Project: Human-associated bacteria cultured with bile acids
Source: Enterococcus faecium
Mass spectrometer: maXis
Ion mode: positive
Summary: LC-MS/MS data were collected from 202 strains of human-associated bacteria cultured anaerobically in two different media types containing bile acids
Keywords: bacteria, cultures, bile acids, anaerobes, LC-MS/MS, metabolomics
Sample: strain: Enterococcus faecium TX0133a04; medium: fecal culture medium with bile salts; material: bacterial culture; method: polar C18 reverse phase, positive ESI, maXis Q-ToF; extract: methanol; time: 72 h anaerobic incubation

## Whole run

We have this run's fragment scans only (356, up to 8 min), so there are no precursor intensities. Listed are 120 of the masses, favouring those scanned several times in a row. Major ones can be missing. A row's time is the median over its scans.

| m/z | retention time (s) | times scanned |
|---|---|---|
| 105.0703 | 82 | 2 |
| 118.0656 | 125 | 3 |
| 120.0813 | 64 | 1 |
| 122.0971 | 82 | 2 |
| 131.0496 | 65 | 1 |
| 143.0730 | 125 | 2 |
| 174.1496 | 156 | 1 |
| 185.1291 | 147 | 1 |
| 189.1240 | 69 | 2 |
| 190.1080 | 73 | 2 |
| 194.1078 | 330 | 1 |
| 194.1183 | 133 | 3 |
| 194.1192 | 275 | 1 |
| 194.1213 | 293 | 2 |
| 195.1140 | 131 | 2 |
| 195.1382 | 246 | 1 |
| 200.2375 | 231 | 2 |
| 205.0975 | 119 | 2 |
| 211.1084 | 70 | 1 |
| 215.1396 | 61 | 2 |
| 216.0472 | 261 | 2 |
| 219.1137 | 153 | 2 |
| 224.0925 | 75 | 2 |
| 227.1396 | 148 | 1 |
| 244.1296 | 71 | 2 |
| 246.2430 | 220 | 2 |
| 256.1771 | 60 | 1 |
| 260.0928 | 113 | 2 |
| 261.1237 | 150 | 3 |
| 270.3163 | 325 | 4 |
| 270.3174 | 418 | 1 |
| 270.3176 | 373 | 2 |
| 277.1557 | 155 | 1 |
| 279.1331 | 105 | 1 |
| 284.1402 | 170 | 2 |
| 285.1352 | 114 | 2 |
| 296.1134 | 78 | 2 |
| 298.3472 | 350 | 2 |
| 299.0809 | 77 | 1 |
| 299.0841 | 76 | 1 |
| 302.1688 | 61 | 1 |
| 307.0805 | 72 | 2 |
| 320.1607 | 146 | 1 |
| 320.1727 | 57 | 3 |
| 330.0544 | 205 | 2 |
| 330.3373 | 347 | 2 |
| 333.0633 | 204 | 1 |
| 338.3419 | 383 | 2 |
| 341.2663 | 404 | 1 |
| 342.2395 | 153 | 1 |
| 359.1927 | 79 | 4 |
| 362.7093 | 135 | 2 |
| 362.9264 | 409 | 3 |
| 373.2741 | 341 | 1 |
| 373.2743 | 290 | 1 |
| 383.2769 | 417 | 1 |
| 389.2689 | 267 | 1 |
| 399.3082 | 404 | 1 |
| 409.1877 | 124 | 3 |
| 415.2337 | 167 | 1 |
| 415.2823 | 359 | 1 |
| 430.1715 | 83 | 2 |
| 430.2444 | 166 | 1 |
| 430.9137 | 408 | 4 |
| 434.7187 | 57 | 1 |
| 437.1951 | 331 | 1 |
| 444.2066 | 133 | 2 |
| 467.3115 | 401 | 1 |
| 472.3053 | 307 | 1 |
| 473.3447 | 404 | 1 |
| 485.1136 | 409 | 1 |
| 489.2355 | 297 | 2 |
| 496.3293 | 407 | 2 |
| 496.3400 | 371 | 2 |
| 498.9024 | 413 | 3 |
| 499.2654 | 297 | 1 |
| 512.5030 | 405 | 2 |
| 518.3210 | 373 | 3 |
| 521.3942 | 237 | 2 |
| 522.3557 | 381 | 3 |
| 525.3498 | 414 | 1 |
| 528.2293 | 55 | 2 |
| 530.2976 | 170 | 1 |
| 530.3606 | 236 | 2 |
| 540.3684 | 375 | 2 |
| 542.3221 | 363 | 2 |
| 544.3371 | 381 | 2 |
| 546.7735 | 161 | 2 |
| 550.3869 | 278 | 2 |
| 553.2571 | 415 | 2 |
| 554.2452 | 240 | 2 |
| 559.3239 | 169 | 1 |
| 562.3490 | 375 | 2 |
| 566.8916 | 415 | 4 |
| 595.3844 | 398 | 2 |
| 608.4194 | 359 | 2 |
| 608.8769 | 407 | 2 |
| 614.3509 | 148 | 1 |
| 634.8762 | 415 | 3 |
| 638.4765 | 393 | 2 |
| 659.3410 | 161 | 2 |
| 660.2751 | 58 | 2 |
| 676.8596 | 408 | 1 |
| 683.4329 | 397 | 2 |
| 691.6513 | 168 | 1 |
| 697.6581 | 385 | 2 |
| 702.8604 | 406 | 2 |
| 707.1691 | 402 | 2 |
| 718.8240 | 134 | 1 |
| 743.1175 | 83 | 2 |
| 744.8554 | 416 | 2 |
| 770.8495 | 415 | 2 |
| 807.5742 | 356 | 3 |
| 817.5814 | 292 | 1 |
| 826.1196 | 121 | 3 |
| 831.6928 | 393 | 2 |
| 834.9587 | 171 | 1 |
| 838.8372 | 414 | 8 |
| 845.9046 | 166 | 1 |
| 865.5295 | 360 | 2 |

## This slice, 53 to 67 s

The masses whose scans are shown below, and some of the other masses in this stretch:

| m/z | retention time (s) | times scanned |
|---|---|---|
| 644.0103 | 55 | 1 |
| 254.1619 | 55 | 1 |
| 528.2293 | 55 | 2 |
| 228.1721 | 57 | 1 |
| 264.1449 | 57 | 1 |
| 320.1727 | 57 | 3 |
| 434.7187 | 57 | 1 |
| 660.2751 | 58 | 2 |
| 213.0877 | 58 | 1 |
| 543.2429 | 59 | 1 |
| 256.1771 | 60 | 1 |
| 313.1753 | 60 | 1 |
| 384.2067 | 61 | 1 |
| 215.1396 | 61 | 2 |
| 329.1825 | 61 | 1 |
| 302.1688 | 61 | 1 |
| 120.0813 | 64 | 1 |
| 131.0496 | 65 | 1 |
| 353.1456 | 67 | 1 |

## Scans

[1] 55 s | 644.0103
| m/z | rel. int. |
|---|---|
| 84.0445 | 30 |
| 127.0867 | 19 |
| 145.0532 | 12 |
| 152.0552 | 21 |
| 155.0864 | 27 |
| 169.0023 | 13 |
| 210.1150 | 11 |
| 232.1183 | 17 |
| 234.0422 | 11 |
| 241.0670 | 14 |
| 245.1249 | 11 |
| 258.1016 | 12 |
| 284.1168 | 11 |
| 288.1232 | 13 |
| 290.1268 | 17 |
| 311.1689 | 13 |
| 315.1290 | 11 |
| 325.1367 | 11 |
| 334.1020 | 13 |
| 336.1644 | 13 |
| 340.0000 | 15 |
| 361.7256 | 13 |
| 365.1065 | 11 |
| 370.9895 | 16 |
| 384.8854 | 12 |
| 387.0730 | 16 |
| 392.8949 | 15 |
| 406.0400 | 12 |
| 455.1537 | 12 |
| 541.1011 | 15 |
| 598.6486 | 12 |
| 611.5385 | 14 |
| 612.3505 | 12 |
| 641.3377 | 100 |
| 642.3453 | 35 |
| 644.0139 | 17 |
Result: Fragments with one fitting formula: 155.0864 C12H11+, 84.0445 C4H6NO+. No formula scored well. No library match.

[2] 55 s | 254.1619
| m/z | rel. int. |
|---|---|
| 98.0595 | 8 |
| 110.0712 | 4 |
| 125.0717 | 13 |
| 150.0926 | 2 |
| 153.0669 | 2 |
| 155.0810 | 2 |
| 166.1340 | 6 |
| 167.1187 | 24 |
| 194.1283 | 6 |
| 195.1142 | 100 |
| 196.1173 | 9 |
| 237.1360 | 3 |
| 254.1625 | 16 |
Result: Tentatively Verpacamide A, NC(N)=NCCCC1NC(=O)C2CCCN2C1=O or a related isomer (C11H19N5O2, [M+H]+). Class: Carboxylic acids and derivatives.
Assigned peaks: 125.0717: C6H9N2O+ loss of C5H11N3O | 166.1340: C9H16N3+ loss of C2H4N2O2 | 167.1187: C9H15N2O+ loss of C2H5N3O | 195.1142: C10H15N2O2+ loss of CH5N3 | 254.1625: C11H20N5O2+ precursor

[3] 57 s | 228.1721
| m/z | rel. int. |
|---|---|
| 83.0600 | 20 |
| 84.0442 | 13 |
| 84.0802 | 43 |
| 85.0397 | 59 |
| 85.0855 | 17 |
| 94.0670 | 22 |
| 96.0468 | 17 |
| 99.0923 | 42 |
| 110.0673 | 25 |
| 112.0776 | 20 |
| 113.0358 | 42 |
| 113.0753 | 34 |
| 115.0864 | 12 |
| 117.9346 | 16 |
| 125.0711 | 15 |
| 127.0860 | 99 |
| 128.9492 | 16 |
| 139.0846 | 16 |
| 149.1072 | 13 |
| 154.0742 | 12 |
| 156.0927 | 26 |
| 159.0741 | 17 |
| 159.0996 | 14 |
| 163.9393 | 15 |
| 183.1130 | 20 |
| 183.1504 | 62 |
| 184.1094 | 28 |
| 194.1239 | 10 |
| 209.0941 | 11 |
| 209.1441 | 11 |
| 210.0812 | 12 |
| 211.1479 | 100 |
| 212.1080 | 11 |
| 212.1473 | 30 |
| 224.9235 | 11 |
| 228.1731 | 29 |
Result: Best ion formula, uncertain: C11H22N3O2+. This scan alone may not settle the call.

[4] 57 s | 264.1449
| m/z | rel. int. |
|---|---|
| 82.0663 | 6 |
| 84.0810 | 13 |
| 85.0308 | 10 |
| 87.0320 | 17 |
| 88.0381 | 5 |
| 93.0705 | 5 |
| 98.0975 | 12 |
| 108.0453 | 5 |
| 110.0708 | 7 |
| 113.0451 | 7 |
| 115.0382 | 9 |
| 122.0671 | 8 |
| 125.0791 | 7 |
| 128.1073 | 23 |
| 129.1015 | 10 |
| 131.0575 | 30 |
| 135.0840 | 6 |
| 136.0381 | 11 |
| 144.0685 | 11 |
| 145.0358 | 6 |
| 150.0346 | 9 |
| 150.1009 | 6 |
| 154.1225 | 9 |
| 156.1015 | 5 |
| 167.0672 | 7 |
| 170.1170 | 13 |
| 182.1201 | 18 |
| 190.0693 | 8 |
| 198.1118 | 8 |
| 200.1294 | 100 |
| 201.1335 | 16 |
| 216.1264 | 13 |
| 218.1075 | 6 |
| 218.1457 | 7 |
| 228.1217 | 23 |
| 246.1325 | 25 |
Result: Likely formula C11H21NO6 ([M+H]+, ion C11H22NO6+).
Assigned peaks: 82.0663: C5H8N+ loss of C6H14O6 | 84.0810: C5H10N+ loss of C6H12O6 | 93.0705: C7H9+ | 98.0975: C6H12N+ loss of C5H10O6 | 108.0453: C6H6NO+ | 128.1073: C7H14NO+ loss of C4H8O5 | 154.1225: C9H16NO+ loss of C2H6O5 | 200.1294: C10H18NO3+ loss of CH2O2 + H2O

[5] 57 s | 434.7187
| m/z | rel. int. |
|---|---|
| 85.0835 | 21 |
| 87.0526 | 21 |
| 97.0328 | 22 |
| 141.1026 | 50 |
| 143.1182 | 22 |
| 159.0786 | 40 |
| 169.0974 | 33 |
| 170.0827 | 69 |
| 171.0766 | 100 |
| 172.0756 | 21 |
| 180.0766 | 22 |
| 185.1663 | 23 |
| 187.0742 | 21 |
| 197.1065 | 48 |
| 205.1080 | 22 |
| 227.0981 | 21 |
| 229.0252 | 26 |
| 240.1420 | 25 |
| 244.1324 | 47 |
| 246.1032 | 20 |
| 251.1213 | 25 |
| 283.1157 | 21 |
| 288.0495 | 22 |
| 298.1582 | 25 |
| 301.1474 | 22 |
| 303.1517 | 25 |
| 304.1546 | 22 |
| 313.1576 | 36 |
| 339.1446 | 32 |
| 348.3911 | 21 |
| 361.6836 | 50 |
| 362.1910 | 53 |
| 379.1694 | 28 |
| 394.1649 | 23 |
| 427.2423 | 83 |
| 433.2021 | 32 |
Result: Fragments with one fitting formula: 171.0766 C7H11N2O3+, 170.0827 C8H12NO3+. No formula scored well. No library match.

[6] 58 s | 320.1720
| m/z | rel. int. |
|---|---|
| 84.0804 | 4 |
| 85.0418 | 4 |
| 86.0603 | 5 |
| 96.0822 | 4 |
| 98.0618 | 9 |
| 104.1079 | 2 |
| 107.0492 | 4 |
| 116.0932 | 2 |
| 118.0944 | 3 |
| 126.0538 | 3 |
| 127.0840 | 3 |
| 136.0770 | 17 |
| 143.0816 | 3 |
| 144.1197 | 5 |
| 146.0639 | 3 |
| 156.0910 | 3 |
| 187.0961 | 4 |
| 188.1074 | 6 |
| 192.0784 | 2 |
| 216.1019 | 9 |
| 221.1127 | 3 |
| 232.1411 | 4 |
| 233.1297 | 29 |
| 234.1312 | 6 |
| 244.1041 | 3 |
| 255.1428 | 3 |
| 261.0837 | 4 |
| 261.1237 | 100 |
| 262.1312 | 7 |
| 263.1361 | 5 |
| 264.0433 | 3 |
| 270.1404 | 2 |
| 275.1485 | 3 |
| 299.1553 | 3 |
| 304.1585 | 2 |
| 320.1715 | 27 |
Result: Tentatively N=C(N)NCCCC1NC(=O)C(Cc2ccc(O)cc2)NC1=O or a related isomer (C15H21N5O3, [M+H]+).
Assigned peaks: 86.0603: C4H8NO+ | 107.0492: C7H7O+ | 136.0770: C8H10NO+ loss of C7H12N4O2 | 188.1074: C12H14NO+ loss of C3H8N4O2 | 233.1297: C13H17N2O2+ loss of C2H5N3O | 261.1237: C14H17N2O3+ loss of CH5N3 | 262.1312: C12H16N5O2+ loss of C3H6O | 320.1715: C15H22N5O3+ precursor

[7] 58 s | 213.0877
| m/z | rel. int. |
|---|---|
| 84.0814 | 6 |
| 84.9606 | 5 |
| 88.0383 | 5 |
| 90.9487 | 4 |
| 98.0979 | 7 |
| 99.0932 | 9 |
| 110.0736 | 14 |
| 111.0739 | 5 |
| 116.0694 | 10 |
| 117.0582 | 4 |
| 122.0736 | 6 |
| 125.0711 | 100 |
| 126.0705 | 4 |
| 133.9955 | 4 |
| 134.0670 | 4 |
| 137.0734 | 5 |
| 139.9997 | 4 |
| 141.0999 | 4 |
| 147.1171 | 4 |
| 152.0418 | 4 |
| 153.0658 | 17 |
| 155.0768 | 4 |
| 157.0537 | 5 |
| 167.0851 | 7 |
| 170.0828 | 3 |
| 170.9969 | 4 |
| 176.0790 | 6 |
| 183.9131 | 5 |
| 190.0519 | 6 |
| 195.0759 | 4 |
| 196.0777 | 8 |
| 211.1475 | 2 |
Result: Likely formula C9H12N2O4 ([M+H]+, ion C9H13N2O4+). Class: Carboxylic acids and derivatives.
Assigned peaks: 84.0814: C5H10N+ loss of C4H3NO4 | 98.0979: C6H12N+ loss of C3HNO4 | 125.0711: C6H9N2O+ loss of C3H4O3 | 153.0658: C7H9N2O2+ loss of C2H4O2

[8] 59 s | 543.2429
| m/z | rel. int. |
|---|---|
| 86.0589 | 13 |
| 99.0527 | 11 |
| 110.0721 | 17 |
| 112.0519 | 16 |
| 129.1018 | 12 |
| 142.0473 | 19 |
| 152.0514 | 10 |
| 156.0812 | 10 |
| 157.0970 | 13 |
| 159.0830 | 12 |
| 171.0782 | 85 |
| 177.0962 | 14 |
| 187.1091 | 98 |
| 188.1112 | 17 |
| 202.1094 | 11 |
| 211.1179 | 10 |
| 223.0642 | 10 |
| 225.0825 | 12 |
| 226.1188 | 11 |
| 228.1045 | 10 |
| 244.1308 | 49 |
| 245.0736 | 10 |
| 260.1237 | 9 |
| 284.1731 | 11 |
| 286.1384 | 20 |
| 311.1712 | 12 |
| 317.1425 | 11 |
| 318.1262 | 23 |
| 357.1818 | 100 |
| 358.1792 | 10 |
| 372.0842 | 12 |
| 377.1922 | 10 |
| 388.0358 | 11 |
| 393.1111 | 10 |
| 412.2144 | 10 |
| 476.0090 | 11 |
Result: Likely formula C22H34N6O10 ([M+H]+, ion C22H35N6O10+). This scan alone may not settle the call.
Assigned peaks: 110.0721: C5H8N3+ | 112.0519: C4H6N3O+ | 156.0812: C11H10N+ | 171.0782: C7H11N2O3+ | 187.1091: C8H15N2O3+ | 211.1179: C8H19O6+ | 244.1308: C10H18N3O4+ | 357.1818: C20H25N2O4+ loss of C2H10N4O6 | 358.1792: C19H24N3O4+ loss of C3H11N3O6

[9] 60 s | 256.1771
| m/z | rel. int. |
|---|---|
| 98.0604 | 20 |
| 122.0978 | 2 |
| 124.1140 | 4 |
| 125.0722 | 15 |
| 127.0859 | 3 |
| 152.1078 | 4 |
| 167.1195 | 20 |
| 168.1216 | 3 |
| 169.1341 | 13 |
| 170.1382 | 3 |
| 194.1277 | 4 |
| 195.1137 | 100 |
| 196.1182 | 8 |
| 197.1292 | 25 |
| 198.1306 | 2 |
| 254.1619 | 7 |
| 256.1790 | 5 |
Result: Best ion formula, uncertain: C11H22N5O2+. Class: Carboxylic acids and derivatives.
Possible structures for C11H21N5O2 [M+H]+ (probability): CC(C)C1NC(=O)C(CCCNC(=N)N)NC1=O (in silico) 0.16 | something else 0.84
Assigned peaks: 98.0604: C5H8NO+ loss of C6H14N4O | 125.0722: C6H9N2O+ loss of C5H13N3O | 152.1078: C9H14NO+ loss of C2H8N4O | 167.1195: C9H15N2O+ loss of C2H7N3O | 169.1341: C9H17N2O+ loss of C2H5N3O | 195.1137: C10H15N2O2+ loss of CH7N3 | 197.1292: C10H17N2O2+ loss of CH5N3 | 256.1790: C11H22N5O2+ precursor

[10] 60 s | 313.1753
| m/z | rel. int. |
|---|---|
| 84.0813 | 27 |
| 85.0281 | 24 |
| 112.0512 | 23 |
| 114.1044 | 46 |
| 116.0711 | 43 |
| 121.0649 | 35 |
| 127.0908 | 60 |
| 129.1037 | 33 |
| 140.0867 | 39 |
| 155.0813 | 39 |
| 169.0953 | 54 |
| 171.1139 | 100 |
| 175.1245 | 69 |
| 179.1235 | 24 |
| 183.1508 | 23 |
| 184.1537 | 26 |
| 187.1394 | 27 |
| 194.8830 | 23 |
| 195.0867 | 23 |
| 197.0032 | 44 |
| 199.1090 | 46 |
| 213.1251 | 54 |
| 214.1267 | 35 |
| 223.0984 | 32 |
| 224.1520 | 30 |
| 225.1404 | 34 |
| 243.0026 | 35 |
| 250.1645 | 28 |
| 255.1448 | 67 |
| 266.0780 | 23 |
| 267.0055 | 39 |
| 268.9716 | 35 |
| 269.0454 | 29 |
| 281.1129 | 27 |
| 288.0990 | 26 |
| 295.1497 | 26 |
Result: Fragments with one fitting formula: 129.1037 C6H13N2O+, 116.0711 C5H10NO2+, 85.0281 C4H5O2+, 84.0813 C5H10N+. No formula scored well. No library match.

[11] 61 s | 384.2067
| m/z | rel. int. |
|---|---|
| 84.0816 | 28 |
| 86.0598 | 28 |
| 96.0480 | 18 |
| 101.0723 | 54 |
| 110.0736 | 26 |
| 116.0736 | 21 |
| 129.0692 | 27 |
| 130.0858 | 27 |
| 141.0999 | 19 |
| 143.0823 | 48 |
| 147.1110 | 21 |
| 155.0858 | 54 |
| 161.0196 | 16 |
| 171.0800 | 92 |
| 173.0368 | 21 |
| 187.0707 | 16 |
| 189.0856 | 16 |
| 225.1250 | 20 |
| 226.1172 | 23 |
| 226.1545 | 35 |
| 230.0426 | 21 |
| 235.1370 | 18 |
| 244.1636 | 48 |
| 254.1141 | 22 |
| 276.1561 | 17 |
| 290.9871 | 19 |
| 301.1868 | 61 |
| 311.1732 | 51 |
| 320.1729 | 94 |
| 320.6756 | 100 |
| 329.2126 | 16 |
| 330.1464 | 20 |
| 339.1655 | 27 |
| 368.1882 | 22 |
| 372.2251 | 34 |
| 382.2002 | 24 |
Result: Fragments with one fitting formula: 155.0858 C12H11+, 143.0823 C6H11N2O2+, 101.0723 C4H9N2O+, 86.0598 C4H8NO+, 84.0816 C5H10N+. No formula scored well. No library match.

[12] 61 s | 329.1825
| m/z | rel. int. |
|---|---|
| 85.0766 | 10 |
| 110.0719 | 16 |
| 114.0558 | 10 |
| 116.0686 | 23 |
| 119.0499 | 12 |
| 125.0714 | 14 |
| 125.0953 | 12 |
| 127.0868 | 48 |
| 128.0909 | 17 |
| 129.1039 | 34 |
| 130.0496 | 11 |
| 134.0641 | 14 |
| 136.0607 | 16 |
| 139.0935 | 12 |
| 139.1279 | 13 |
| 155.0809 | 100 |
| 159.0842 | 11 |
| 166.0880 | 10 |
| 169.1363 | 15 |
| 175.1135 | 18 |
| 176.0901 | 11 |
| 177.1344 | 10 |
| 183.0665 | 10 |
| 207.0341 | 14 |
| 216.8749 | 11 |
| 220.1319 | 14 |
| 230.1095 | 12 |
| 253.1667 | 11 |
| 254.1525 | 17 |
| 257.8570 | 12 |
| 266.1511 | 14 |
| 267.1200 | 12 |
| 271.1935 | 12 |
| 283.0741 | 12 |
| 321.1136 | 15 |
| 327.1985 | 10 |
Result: Best ion formula, uncertain: C14H25N4O5+. This scan alone may not settle the call.

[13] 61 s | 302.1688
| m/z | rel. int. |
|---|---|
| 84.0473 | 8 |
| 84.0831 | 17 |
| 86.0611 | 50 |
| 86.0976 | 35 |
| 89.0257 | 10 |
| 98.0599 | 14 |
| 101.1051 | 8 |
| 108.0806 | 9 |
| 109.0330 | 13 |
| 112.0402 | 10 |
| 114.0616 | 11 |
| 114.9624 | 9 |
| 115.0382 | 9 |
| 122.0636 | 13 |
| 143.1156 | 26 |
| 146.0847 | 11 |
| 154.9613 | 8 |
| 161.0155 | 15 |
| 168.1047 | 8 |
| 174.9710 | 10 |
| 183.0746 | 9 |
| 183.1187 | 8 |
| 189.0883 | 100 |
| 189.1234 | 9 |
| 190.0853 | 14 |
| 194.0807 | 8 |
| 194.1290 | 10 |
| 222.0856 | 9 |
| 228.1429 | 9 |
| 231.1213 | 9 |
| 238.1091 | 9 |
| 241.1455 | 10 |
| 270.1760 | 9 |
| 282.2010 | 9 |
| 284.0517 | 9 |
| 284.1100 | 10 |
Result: Fragments with one fitting formula: 108.0806 C7H10N+, 86.0976 C5H12N+, 86.0611 C4H8NO+. No formula scored well. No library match.

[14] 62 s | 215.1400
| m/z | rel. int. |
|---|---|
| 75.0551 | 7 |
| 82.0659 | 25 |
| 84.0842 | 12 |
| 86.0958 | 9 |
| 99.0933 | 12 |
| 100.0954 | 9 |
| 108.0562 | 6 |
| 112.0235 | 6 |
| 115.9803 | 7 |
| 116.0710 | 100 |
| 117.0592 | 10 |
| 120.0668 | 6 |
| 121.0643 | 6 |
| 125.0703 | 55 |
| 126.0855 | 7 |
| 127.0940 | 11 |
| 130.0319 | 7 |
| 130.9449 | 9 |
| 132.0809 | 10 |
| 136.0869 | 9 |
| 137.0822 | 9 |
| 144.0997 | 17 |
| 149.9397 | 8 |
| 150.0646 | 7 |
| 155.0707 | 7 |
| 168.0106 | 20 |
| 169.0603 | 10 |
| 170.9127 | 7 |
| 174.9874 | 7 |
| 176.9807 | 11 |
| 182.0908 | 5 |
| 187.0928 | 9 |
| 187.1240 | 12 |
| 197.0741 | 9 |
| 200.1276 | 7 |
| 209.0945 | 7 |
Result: The ion is C10H19N2O3+. This scan alone may not settle the call.

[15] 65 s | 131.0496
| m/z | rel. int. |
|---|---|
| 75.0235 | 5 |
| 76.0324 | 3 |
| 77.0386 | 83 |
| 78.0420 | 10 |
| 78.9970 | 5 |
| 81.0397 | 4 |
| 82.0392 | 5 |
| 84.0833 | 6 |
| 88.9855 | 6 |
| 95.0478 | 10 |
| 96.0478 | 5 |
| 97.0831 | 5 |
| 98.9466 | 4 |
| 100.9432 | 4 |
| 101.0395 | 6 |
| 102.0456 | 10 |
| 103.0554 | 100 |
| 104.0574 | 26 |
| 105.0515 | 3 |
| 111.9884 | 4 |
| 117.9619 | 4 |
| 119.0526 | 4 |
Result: The ion is C9H7O+. This scan alone may not settle the call.
Assigned peaks: 77.0386: C6H5+ loss of C3H2O | 101.0395: C8H5+ loss of CH2O | 103.0554: C8H7+ loss of CO

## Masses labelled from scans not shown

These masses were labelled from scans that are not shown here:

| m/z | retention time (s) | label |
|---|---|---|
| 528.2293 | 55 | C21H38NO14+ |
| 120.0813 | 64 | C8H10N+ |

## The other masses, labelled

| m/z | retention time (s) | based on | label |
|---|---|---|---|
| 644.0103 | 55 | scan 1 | not assigned |
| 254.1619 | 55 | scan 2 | tentatively Verpacamide A or an isomer, C11H19N5O2 [M+H]+ |
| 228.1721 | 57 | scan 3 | tentatively C11H22N3O2+ |
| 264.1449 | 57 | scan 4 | probably C11H21NO6 [M+H]+ |
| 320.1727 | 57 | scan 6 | tentatively N=C(N)NCCCC1NC(=O)C(Cc2ccc(O)cc2)NC1=O or an isomer, C15H21N5O3 [M+H]+ |
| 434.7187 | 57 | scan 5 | not assigned |
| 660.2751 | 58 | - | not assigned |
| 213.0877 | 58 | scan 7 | probably C9H12N2O4 [M+H]+ |
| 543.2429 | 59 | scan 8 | probably C22H34N6O10 [M+H]+ |
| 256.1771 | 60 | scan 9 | tentatively C11H22N5O2+ |
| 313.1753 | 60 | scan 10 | not assigned |
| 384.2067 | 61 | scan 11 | not assigned |
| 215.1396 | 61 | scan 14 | probably C10H19N2O3+ |
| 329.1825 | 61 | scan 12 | tentatively C14H25N4O5+ |
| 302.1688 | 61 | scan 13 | not assigned |
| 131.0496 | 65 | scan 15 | probably C9H7O+ |
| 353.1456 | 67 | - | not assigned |